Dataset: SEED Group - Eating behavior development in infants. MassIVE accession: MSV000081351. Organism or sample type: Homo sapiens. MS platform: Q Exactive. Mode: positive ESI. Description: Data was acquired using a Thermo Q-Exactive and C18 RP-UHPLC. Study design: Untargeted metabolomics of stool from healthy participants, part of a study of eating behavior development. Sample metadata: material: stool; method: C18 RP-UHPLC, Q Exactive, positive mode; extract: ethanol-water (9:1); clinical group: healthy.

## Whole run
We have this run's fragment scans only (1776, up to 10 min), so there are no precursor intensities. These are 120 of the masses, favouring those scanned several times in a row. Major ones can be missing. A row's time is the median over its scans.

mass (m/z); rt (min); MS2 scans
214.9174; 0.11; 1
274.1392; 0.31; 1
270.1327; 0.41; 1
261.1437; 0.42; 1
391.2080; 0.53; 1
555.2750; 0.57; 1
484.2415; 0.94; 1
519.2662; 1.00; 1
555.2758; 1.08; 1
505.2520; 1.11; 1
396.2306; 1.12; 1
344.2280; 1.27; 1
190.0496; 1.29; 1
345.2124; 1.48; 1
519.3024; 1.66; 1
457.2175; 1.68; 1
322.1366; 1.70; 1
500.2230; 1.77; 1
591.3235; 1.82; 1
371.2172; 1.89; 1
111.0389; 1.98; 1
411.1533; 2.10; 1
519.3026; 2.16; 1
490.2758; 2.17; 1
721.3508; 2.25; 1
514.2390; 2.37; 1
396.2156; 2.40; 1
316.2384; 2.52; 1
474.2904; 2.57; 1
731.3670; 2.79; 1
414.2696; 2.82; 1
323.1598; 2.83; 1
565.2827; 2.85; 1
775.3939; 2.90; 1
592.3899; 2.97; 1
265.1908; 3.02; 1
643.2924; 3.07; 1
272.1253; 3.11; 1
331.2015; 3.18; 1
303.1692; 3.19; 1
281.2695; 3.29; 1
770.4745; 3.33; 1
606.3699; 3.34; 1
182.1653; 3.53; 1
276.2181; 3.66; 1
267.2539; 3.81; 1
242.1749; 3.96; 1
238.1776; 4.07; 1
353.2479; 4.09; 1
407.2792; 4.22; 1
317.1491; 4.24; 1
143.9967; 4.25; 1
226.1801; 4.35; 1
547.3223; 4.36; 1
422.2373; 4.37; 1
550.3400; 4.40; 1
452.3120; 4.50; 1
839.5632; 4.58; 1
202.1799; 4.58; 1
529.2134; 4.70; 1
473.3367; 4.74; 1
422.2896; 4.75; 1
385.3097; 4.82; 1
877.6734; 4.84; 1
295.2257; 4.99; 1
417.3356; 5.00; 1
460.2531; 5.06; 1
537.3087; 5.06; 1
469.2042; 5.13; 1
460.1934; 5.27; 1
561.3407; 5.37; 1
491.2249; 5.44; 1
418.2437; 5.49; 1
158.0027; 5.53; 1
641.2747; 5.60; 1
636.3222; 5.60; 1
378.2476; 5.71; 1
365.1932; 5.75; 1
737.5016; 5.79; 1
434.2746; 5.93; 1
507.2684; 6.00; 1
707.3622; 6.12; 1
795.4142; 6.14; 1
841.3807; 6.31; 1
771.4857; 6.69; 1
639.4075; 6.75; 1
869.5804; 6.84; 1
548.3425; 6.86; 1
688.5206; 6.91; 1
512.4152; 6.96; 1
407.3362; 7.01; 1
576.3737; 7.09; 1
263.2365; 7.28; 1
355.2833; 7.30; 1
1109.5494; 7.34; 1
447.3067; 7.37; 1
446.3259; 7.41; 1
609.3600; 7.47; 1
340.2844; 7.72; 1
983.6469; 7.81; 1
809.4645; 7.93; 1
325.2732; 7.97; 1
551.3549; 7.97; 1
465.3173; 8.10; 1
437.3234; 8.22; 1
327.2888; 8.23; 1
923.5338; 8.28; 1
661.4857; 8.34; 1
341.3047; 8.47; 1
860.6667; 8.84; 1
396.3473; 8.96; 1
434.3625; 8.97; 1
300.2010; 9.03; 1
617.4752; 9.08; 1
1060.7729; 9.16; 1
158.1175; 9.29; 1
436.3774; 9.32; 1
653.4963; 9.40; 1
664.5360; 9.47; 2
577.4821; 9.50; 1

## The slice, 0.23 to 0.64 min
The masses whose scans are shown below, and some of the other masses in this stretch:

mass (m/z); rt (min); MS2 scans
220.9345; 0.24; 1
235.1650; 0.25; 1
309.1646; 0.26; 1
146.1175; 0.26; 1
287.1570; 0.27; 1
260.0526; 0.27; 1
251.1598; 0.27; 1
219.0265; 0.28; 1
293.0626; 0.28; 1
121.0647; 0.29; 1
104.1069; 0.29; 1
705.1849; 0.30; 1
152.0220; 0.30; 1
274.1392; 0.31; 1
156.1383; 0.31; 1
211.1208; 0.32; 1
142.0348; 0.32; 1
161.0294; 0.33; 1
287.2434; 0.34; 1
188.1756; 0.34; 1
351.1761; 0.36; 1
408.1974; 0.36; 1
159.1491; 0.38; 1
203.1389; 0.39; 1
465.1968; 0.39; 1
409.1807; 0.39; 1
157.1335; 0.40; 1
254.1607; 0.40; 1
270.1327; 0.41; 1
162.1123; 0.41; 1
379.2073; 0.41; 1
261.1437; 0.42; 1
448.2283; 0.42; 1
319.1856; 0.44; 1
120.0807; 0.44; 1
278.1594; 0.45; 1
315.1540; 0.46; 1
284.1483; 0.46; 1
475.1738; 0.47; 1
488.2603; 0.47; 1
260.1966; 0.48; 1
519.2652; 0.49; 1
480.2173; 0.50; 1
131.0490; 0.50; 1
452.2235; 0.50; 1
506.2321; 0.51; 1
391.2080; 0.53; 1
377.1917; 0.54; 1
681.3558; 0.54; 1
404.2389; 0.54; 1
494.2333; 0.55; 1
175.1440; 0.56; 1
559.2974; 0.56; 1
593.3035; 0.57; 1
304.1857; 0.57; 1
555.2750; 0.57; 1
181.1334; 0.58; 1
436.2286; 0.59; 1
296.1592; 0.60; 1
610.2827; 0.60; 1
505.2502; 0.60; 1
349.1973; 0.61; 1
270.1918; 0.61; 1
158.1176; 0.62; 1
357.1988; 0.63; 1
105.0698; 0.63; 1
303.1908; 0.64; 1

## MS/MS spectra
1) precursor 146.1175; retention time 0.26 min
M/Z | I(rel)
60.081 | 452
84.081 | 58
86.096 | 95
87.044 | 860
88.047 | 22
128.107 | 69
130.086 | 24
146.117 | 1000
Ion formula C7H16NO2+; adduct and structure open.
Fragment ions: 60.081 C3H10N+ loss of C4H6O2; 84.081 C5H10N+ loss of C2H6O2; 86.096 C5H12N+ loss of C2H4O2; 87.044 C4H7O2+ loss of C3H9N; 128.107 C7H14NO+ loss of H2O; 146.117 C7H16NO2+ (precursor)

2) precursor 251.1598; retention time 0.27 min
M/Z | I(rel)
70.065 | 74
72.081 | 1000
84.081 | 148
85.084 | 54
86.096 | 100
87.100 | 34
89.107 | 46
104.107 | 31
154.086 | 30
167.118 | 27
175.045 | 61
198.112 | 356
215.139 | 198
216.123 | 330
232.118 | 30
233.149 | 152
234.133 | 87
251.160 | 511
C10H23N2O5+; most likely C10H22N2O5 as [M+H]+. No structure assigned. Likely class: Organooxygen compounds.
Fragment ions: 70.065 C4H8N+; 72.081 C4H10N+; 84.081 C5H10N+; 86.096 C5H12N+; 89.107 C4H13N2+; 198.112 C10H16NO3+ loss of 2 H2O + NH3; 215.139 C10H19N2O3+ loss of 2 H2O; 216.123 C10H18NO4+ loss of H2O + NH3; 233.149 C10H21N2O4+ loss of H2O; 234.133 C10H20NO5+ loss of NH3; 251.160 C10H23N2O5+ (precursor)
Structure candidates for C10H22N2O5 [M+H]+, most likely first: NCCCCNCC(=O)C(O)C(O)C(O)CO (in silico), p=0.05; NCCCCNC1C(O)OC(CO)C(O)C1O (in silico), p=0.04; NCCCCNCC1(O)OC(CO)C(O)C1O (in silico), p=0.04; NCCCCNC(C=O)C(O)C(O)C(O)CO (in silico), p=0.03; other, p=0.84

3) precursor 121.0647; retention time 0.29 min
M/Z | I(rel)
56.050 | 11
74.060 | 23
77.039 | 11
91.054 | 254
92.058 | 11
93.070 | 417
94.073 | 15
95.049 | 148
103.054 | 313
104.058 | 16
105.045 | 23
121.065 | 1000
Ion formula C8H9O+; adduct and structure open.
Fragment ions: 91.054 C7H7+ loss of CH2O; 93.070 C7H9+ loss of CO; 95.049 C6H7O+ loss of C2H2; 103.054 C8H7+ loss of H2O; 121.065 C8H9O+ (precursor)

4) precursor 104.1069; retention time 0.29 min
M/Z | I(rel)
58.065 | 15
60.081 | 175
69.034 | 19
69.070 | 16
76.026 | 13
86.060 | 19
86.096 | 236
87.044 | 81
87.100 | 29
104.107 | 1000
Ion formula C5H14NO+; adduct and structure open.
Fragment ions: 58.065 C3H8N+ loss of C2H6O; 60.081 C3H10N+ loss of C2H4O; 69.070 C5H9+ loss of H2O + NH3; 86.096 C5H12N+ loss of H2O; 104.107 C5H14NO+ (precursor)

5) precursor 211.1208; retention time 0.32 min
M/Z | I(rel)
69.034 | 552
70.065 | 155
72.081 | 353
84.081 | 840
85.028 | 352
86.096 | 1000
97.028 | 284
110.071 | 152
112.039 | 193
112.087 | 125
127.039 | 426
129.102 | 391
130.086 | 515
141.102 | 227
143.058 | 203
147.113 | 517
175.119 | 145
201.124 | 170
Neutral losses: C5H8 to 143.058. Small ions: 147.113 C6H15N2O2+, 141.102 C7H13N2O+, 130.086 C6H12NO2+, 129.102 C6H13N2O+, 112.087 C5H10N3+, 112.039 C5H6NO2+, 110.071 C5H8N3+, 86.096 C5H12N+, 84.081 C5H10N+, 72.081 C4H10N+, 70.065 C4H8N+. Formula: undetermined. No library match.

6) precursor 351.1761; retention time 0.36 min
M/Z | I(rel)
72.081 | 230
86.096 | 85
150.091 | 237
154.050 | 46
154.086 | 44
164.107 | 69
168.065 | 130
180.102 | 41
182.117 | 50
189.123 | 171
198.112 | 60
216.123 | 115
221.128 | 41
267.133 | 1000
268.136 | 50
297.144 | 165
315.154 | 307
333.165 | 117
C14H27N2O8+; most likely C14H26N2O8 as [M+H]+. No structure assigned.
Fragment ions: 72.081 C4H10N+; 86.096 C5H12N+; 150.091 C9H12NO+; 154.050 C7H8NO3+; 154.086 C8H12NO2+; 164.107 C10H14NO+; 168.065 C8H10NO3+; 180.102 C10H14NO2+; 182.117 C10H16NO2+; 189.123 C8H17N2O3+; 198.112 C10H16NO3+; 216.123 C10H18NO4+; 221.128 C12H17N2O2+; 267.133 C13H19N2O4+; 297.144 C14H21N2O5+ loss of 3 H2O; 315.154 C14H23N2O6+ loss of 2 H2O; 333.165 C14H25N2O7+ loss of H2O

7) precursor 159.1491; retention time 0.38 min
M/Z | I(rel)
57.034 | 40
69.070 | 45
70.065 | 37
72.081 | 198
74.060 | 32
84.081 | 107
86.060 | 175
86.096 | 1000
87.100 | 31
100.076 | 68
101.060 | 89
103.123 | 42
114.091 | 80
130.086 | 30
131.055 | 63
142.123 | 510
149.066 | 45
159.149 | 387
C8H18N2O, seen as [M+H]+. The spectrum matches C3:0 Cadaverine, CCC(=O)NCCCCCN (MSI level 2).
Fragment ions: 57.034 C3H5O+; 69.070 C5H9+ loss of C3H10N2O; 70.065 C4H8N+ loss of C4H11NO; 72.081 C4H10N+ loss of C4H9NO; 74.060 C3H8NO+ loss of C5H11N; 84.081 C5H10N+ loss of C3H9NO; 86.060 C4H8NO+ loss of C4H11N; 86.096 C5H12N+ loss of C3H7NO; 100.076 C5H10NO+ loss of C3H9N; 103.123 C5H15N2+ loss of C3H4O; 114.091 C6H12NO+ loss of C2H7N; 142.123 C8H16NO+ loss of NH3; 159.149 C8H19N2O+ (precursor)

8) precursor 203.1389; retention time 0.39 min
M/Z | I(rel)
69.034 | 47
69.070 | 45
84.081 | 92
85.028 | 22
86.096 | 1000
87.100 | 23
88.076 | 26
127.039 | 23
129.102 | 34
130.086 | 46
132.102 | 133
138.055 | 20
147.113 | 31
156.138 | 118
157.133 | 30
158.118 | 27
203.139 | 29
C9H19N2O3+; most likely C9H18N2O3 as [M+H]+. No structure assigned.
Fragment ions: 69.034 C4H5O+; 69.070 C5H9+; 84.081 C5H10N+; 86.096 C5H12N+; 130.086 C6H12NO2+ loss of C3H7NO; 132.102 C6H14NO2+ loss of C3H5NO; 203.139 C9H19N2O3+ (precursor)
Structure candidates for C9H18N2O3 [M+H]+, most likely first: Ala-Ile, CCC(C)C(NC(=O)C(C)N)C(=O)O, p=0.23; Ala-Leu, CC(C)CC(NC(=O)C(C)N)C(=O)O, p=0.04; other, p=0.73

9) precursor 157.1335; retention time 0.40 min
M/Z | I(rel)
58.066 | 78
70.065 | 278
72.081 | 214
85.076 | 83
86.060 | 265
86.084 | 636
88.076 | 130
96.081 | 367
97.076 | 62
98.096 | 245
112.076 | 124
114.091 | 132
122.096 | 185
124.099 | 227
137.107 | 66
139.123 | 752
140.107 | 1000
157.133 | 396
Ion formula C8H17N2O+; adduct and structure open.
Fragment ions: 58.066 C3H8N+ loss of C5H9NO; 70.065 C4H8N+ loss of C4H9NO; 72.081 C4H10N+ loss of C4H7NO; 85.076 C4H9N2+ loss of C4H8O; 86.060 C4H8NO+ loss of C4H9N; 88.076 C4H10NO+ loss of C4H7N; 96.081 C6H10N+ loss of C2H7NO; 97.076 C5H9N2+ loss of C3H8O; 98.096 C6H12N+ loss of C2H5NO; 112.076 C6H10NO+ loss of C2H7N; 114.091 C6H12NO+ loss of C2H5N; 122.096 C8H12N+ loss of H2O + NH3; 139.123 C8H15N2+ loss of H2O; 140.107 C8H14NO+ loss of NH3; 157.133 C8H17N2O+ (precursor)

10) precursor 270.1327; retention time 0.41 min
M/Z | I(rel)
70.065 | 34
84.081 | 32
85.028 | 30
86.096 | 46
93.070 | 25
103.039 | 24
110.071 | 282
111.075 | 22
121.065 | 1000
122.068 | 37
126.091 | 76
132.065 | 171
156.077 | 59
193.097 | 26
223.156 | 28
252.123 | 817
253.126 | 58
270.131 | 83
Ion formula C13H20NO5+; adduct and structure open.
Fragment ions: 86.096 C5H12N+; 121.065 C8H9O+; 126.091 C7H12NO+; 132.065 C5H10NO3+; 252.123 C13H18NO4+ loss of H2O; 270.131 C13H20NO5+ (precursor)

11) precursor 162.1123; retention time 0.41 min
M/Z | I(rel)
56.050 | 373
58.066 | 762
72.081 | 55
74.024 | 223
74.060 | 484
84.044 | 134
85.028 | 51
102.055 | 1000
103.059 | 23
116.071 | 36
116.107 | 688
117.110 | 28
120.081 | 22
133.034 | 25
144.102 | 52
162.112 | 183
Ion formula C7H16NO3+; adduct and structure open.
Fragment ions: 56.050 C3H6N+; 58.066 C3H8N+; 72.081 C4H10N+ loss of C3H6O3; 74.024 C2H4NO2+ loss of C5H12O; 74.060 C3H8NO+ loss of C4H8O2; 84.044 C4H6NO+; 85.028 C4H5O2+; 102.055 C4H8NO2+ loss of C3H8O; 116.107 C6H14NO+ loss of CH2O2; 144.102 C7H14NO2+ loss of H2O; 162.112 C7H16NO3+ (precursor)

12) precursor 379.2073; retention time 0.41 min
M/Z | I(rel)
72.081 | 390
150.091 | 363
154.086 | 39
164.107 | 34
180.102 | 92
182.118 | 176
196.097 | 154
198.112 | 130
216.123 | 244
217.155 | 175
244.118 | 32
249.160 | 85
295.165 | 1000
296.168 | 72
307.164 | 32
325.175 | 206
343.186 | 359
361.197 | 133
C16H31N2O8+; most likely C16H30N2O8 as [M+H]+. No structure assigned.
Fragment ions: 72.081 C4H10N+; 150.091 C9H12NO+; 180.102 C10H14NO2+; 182.118 C10H16NO2+; 196.097 C10H14NO3+; 198.112 C10H16NO3+; 216.123 C10H18NO4+; 217.155 C10H21N2O3+; 249.160 C14H21N2O2+; 295.165 C15H23N2O4+; 325.175 C16H25N2O5+ loss of 3 H2O; 343.186 C16H27N2O6+ loss of 2 H2O; 361.197 C16H29N2O7+ loss of H2O
Structure candidates for C16H30N2O8 [M+H]+, most likely first: CC(C)C(NC(=O)C(NCC(=O)C(O)C(O)C(O)CO)C(C)C)C(=O)O (in silico), p=0.12; CC(C)C(NC(=O)C(NCC1(O)OC(CO)C(O)C1O)C(C)C)C(=O)O (in silico), p=0.04; other, p=0.84

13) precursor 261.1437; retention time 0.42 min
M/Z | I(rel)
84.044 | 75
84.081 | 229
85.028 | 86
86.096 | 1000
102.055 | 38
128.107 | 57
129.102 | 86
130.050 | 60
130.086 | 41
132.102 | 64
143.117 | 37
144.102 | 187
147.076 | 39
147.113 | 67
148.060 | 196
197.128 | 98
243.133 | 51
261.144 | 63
C11H20N2O5, [M+H]+: Leu-Glu or an isomer (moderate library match). CC(C)CC(N)C(=O)NC(CCC(=O)O)C(=O)O.
Fragment ions: 84.044 C4H6NO+; 84.081 C5H10N+; 85.028 C4H5O2+; 86.096 C5H12N+; 102.055 C4H8NO2+; 129.102 C6H13N2O+; 130.050 C5H8NO3+; 130.086 C6H12NO2+; 143.117 C7H15N2O+; 147.076 C5H11N2O3+; 147.113 C6H15N2O2+; 148.060 C5H10NO4+; 243.133 C11H19N2O4+ loss of H2O; 261.144 C11H21N2O5+ (precursor)

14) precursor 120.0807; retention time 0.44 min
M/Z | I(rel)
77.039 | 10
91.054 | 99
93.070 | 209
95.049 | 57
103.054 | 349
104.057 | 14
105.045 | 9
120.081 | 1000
Ion formula C8H10N+; adduct and structure open.
Fragment ions: 91.054 C7H7+ loss of CH3N; 93.070 C7H9+ loss of HCN; 103.054 C8H7+ loss of NH3; 120.081 C8H10N+ (precursor)

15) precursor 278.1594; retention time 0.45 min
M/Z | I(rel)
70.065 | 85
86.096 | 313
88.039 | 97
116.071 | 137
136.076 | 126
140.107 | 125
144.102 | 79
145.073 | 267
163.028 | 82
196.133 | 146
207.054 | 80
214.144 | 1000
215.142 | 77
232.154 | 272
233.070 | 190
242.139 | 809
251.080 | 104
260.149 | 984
C12H24NO6+; most likely C12H23NO6 as [M+H]+. No structure assigned.
Fragment ions: 70.065 C4H8N+; 86.096 C5H12N+; 88.039 C3H6NO2+; 116.071 C5H10NO2+; 136.076 C8H10NO+; 140.107 C8H14NO+; 144.102 C7H14NO2+; 196.133 C11H18NO2+; 214.144 C11H20NO3+ loss of CH2O2 + H2O; 232.154 C11H22NO4+ loss of CH2O2; 242.139 C12H20NO4+ loss of 2 H2O; 260.149 C12H22NO5+ loss of H2O

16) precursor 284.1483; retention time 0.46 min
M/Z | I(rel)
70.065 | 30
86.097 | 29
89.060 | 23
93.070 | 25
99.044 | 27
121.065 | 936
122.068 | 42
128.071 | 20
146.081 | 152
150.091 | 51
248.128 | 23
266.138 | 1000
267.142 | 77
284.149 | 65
C14H22NO5+; most likely C14H21NO5 as [M+H]+. No structure assigned.
Fragment ions: 121.065 C8H9O+; 146.081 C6H12NO3+; 150.091 C9H12NO+; 266.138 C14H20NO4+ loss of H2O; 284.149 C14H22NO5+ (precursor)

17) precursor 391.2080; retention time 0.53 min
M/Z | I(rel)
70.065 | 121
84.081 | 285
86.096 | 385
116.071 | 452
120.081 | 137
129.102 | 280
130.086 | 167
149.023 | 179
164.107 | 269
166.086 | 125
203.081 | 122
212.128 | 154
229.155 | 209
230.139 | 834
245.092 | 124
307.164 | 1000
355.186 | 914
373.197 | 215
C17H31N2O8+; most likely C17H30N2O8 as [M+H]+. No structure assigned.
Fragment ions: 70.065 C4H8N+; 84.081 C5H10N+; 86.096 C5H12N+; 116.071 C5H10NO2+; 120.081 C8H10N+; 129.102 C6H13N2O+; 130.086 C6H12NO2+; 149.023 C8H5O3+; 164.107 C10H14NO+; 166.086 C9H12NO2+; 203.081 C11H11N2O2+; 212.128 C11H18NO3+; 229.155 C11H21N2O3+; 230.139 C11H20NO4+; 307.164 C16H23N2O4+; 355.186 C17H27N2O6+ loss of 2 H2O; 373.197 C17H29N2O7+ loss of H2O
Structure candidates for C17H30N2O8 [M+H]+, most likely first: CC(C)CC(NCC(=O)C(O)C(O)C(O)CO)C(=O)N1CCCC1C(=O)O (in silico), p=0.15; other, p=0.85

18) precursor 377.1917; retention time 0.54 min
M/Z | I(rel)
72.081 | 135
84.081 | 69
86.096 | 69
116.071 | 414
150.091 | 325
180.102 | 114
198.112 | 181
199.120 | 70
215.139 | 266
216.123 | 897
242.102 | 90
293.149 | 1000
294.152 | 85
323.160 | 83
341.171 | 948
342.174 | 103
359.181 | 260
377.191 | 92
C16H29N2O8+; most likely C16H28N2O8 as [M+H]+. No structure assigned.
Fragment ions: 72.081 C4H10N+; 84.081 C5H10N+; 86.096 C5H12N+; 116.071 C5H10NO2+; 150.091 C9H12NO+; 180.102 C10H14NO2+; 198.112 C10H16NO3+; 215.139 C10H19N2O3+; 216.123 C10H18NO4+; 242.102 C11H16NO5+; 293.149 C15H21N2O4+; 323.160 C16H23N2O5+ loss of 3 H2O; 341.171 C16H25N2O6+ loss of 2 H2O; 359.181 C16H27N2O7+ loss of H2O; 377.191 C16H29N2O8+ (precursor)
Structure candidates for C16H28N2O8 [M+H]+, most likely first: CC(C)C(NCC(=O)C(O)C(O)C(O)CO)C(=O)N1CCCC1C(=O)O (in silico), p=0.09; CC(C)C(NCC1(O)OC(CO)C(O)C1O)C(=O)N1CCCC1C(=O)O (in silico), p=0.05; other, p=0.86

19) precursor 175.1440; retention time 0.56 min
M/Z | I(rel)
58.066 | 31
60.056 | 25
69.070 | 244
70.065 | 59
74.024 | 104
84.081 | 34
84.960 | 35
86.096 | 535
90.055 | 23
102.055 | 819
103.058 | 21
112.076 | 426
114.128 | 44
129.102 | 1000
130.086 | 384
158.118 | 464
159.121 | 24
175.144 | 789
Ion formula C8H19N2O2+; adduct and structure open.
Fragment ions: 69.070 C5H9+; 70.065 C4H8N+; 74.024 C2H4NO2+; 86.096 C5H12N+ loss of C3H7NO2; 102.055 C4H8NO2+ loss of C4H11N; 112.076 C6H10NO+; 114.128 C7H16N+ loss of CH3NO2; 129.102 C6H13N2O+ loss of C2H6O; 130.086 C6H12NO2+ loss of C2H7N; 158.118 C8H16NO2+ loss of NH3; 175.144 C8H19N2O2+ (precursor)

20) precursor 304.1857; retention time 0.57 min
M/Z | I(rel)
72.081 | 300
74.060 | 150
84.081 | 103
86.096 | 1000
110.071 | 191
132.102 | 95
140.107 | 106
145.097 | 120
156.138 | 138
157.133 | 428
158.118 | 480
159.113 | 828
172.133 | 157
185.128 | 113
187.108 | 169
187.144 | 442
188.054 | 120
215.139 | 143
C13H26N3O5+; most likely C13H25N3O5 as [M+H]+. No structure assigned.
Fragment ions: 72.081 C4H10N+; 74.060 C3H8NO+; 84.081 C5H10N+; 86.096 C5H12N+; 110.071 C5H8N3+; 132.102 C6H14NO2+; 140.107 C8H14NO+; 145.097 C6H13N2O2+; 156.138 C9H18NO+; 157.133 C8H17N2O+; 158.118 C8H16NO2+; 159.113 C7H15N2O2+; 172.133 C9H18NO2+; 185.128 C9H17N2O2+; 187.108 C8H15N2O3+; 187.144 C9H19N2O2+; 215.139 C10H19N2O3+ loss of C3H7NO2

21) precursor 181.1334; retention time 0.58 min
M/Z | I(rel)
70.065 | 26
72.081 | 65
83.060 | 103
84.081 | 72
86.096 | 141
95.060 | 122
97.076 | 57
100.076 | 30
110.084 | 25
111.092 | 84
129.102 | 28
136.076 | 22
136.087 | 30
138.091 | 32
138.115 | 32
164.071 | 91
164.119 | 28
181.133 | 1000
Ion formula C10H17N2O+; adduct and structure open.
Fragment ions: 70.065 C4H8N+; 72.081 C4H10N+; 83.060 C4H7N2+ loss of C6H10O; 84.081 C5H10N+ loss of C5H7NO; 86.096 C5H12N+ loss of C5H5NO; 95.060 C5H7N2+ loss of C5H10O; 97.076 C5H9N2+ loss of C5H8O; 100.076 C5H10NO+ loss of C5H7N; 111.092 C6H11N2+ loss of C4H6O; 129.102 C6H13N2O+ loss of C4H4; 136.076 C8H10NO+ loss of C2H7N; 136.087 C9H12O+•; 138.091 C8H12NO+ loss of C2H5N; 181.133 C10H17N2O+ (precursor)
Structure candidates for C10H13NO [M+NH4]+, most likely first: Methcathinone, CNC(C)C(=O)c1ccccc1, p=0.18; other, p=0.82

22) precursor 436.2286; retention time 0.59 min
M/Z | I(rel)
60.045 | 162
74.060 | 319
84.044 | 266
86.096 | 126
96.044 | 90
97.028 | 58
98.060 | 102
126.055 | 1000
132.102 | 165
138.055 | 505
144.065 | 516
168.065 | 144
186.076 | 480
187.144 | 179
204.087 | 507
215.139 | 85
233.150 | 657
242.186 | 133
C18H34N3O9+; most likely C18H33N3O9 as [M+H]+. No structure assigned.
Fragment ions: 60.045 C2H6NO+; 74.060 C3H8NO+; 84.044 C4H6NO+; 86.096 C5H12N+; 96.044 C5H6NO+; 97.028 C5H5O2+; 98.060 C5H8NO+; 126.055 C6H8NO2+; 132.102 C6H14NO2+; 138.055 C7H8NO2+; 144.065 C6H10NO3+; 168.065 C8H10NO3+; 186.076 C8H12NO4+; 187.144 C9H19N2O2+; 204.087 C8H14NO5+; 215.139 C10H19N2O3+; 233.150 C10H21N2O4+; 242.186 C12H24N3O2+
Structure candidates for C18H33N3O9 [M+H]+, most likely first: CC(=O)NC1C(OC(C)C(N)C(=O)NC(CC(C)C)C(=O)O)OC(CO)C(O)C1O (in silico), p=0.10; CCC(C)C(NC(=O)C(N)C(C)OC1OC(CO)C(O)C(O)C1NC(C)=O)C(=O)O (in silico), p=0.06; other, p=0.84

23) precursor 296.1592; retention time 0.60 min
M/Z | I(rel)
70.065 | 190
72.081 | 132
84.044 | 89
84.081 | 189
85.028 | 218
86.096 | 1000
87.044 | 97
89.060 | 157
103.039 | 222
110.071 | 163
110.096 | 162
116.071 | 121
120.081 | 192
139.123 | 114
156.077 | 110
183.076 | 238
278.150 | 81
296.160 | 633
Ion formula probably C14H22N3O4+.
Fragment ions: 70.065 C4H8N+; 72.081 C4H10N+; 84.044 C4H6NO+; 84.081 C5H10N+; 85.028 C4H5O2+; 86.096 C5H12N+; 87.044 C4H7O2+; 103.039 C4H7O3+; 110.071 C5H8N3+; 110.096 C7H12N+; 116.071 C5H10NO2+; 120.081 C8H10N+; 139.123 C8H15N2+; 156.077 C6H10N3O2+; 183.076 C8H11N2O3+; 278.150 C14H20N3O3+ loss of H2O; 296.160 C14H22N3O4+ (precursor)

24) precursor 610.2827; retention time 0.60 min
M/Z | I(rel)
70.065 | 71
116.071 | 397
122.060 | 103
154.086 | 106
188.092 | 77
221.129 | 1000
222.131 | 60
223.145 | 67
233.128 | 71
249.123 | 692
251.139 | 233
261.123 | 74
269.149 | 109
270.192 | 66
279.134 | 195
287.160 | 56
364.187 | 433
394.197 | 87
Small ions: 154.086 C8H12NO2+, 116.071 C5H10NO2+, 70.065 C4H8N+. Formula: undetermined. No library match.

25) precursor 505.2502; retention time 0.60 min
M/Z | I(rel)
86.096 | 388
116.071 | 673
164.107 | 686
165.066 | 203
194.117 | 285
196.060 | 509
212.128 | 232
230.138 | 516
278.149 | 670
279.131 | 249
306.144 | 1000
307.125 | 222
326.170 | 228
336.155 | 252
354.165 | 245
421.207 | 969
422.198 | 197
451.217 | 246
Ion formula probably C21H37N4O10+.
Fragment ions: 86.096 C5H12N+; 116.071 C5H10NO2+; 164.107 C10H14NO+; 165.066 C8H9N2O2+; 194.117 C11H16NO2+; 196.060 C9H10NO4+; 212.128 C11H18NO3+; 230.138 C11H20NO4+; 278.149 C14H20N3O3+; 307.125 C10H19N4O7+; 326.170 C15H24N3O5+; 354.165 C16H24N3O6+

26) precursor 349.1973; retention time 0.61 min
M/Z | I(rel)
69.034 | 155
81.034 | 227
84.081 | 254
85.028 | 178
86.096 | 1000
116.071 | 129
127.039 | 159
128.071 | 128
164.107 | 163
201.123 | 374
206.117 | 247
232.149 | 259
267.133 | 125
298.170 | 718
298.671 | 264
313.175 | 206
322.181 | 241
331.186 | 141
C15H29N2O7+; most likely C15H28N2O7 as [M+H]+. No structure assigned. A better scan would help confirm this.
Fragment ions: 69.034 C4H5O+; 81.034 C5H5O+; 84.081 C5H10N+; 85.028 C4H5O2+; 86.096 C5H12N+; 116.071 C5H10NO2+; 127.039 C6H7O3+; 128.071 C6H10NO2+; 164.107 C10H14NO+; 201.123 C9H17N2O3+; 206.117 C12H16NO2+; 267.133 C13H19N2O4+; 313.175 C15H25N2O5+ loss of 2 H2O; 331.186 C15H27N2O6+ loss of H2O

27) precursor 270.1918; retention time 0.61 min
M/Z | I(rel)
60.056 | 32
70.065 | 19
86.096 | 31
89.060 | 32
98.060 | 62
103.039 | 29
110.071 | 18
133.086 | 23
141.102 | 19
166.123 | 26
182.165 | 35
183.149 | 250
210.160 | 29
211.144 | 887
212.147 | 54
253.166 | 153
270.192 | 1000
[M+H]+ of C12H23N5O2; a weak lead is cyclo(L-Leu-Arg), CC(C)CC1NC(=O)C(CCCNC(=N)N)NC1=O or something close to it.
Fragment ions: 98.060 C5H8NO+; 183.149 C10H19N2O+ loss of C2H5N3O; 211.144 C11H19N2O2+ loss of CH5N3; 253.166 C12H21N4O2+ loss of NH3; 270.192 C12H24N5O2+ (precursor)
Structure candidates for C12H23N5O2 [M+H]+, most likely first: cyclo(L-Leu-Arg), CC(C)CC1NC(=O)C(CCCNC(=N)N)NC1=O, p=0.36; CCC(C)C1NC(=O)C(CCCNC(=N)N)NC1=O (in silico), p=0.08; other, p=0.56

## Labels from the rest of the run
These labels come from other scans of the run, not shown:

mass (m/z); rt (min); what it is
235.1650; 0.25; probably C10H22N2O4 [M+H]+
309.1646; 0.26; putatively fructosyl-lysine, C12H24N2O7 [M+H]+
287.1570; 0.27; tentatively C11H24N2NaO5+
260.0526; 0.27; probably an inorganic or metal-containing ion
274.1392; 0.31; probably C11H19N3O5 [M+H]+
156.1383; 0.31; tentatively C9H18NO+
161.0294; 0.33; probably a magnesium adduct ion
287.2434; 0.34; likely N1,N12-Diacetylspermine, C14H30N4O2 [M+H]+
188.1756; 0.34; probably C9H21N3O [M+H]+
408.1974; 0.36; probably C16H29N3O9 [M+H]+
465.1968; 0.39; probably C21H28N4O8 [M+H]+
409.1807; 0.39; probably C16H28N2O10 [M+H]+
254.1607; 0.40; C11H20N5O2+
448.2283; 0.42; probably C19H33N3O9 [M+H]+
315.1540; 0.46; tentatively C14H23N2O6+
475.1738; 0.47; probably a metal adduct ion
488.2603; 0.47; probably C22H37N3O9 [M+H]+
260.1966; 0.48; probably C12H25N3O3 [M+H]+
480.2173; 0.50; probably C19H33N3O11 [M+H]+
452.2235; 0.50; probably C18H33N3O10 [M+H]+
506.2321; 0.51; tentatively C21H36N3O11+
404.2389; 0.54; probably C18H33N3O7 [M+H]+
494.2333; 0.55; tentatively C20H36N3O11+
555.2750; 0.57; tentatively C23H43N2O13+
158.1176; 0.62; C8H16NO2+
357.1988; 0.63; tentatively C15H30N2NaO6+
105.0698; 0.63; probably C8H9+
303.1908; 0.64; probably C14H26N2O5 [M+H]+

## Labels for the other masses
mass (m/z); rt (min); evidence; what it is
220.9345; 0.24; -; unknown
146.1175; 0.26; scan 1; C7H16NO2+
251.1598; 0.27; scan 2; probably C10H22N2O5 [M+H]+
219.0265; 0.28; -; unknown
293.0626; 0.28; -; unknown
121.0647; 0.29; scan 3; C8H9O+
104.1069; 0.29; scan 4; C5H14NO+
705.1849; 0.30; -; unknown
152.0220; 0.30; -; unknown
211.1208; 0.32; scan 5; unknown
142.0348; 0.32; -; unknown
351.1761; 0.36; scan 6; probably C14H26N2O8 [M+H]+
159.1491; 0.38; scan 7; putatively C3:0 Cadaverine, C8H18N2O [M+H]+
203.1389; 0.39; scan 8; probably C9H18N2O3 [M+H]+
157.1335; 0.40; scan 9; C8H17N2O+
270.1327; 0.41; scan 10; C13H20NO5+
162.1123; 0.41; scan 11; C7H16NO3+
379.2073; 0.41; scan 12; probably C16H30N2O8 [M+H]+
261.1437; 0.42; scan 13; tentatively Leu-Glu or an isomer, C11H20N2O5 [M+H]+
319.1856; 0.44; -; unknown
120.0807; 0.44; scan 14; C8H10N+
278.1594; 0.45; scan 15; probably C12H23NO6 [M+H]+
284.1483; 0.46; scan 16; probably C14H21NO5 [M+H]+
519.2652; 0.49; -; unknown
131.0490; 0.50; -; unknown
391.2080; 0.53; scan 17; probably C17H30N2O8 [M+H]+
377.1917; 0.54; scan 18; probably C16H28N2O8 [M+H]+
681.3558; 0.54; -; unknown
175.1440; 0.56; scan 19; C8H19N2O2+
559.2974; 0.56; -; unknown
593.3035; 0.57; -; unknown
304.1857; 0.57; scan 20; probably C13H25N3O5 [M+H]+
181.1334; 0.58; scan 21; C10H17N2O+
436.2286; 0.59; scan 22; probably C18H33N3O9 [M+H]+
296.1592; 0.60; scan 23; tentatively C14H22N3O4+
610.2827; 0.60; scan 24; unknown
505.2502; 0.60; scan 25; tentatively C21H37N4O10+
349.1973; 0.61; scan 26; probably C15H28N2O7 [M+H]+
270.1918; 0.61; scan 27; tentatively cyclo(L-Leu-Arg) or an isomer, C12H23N5O2 [M+H]+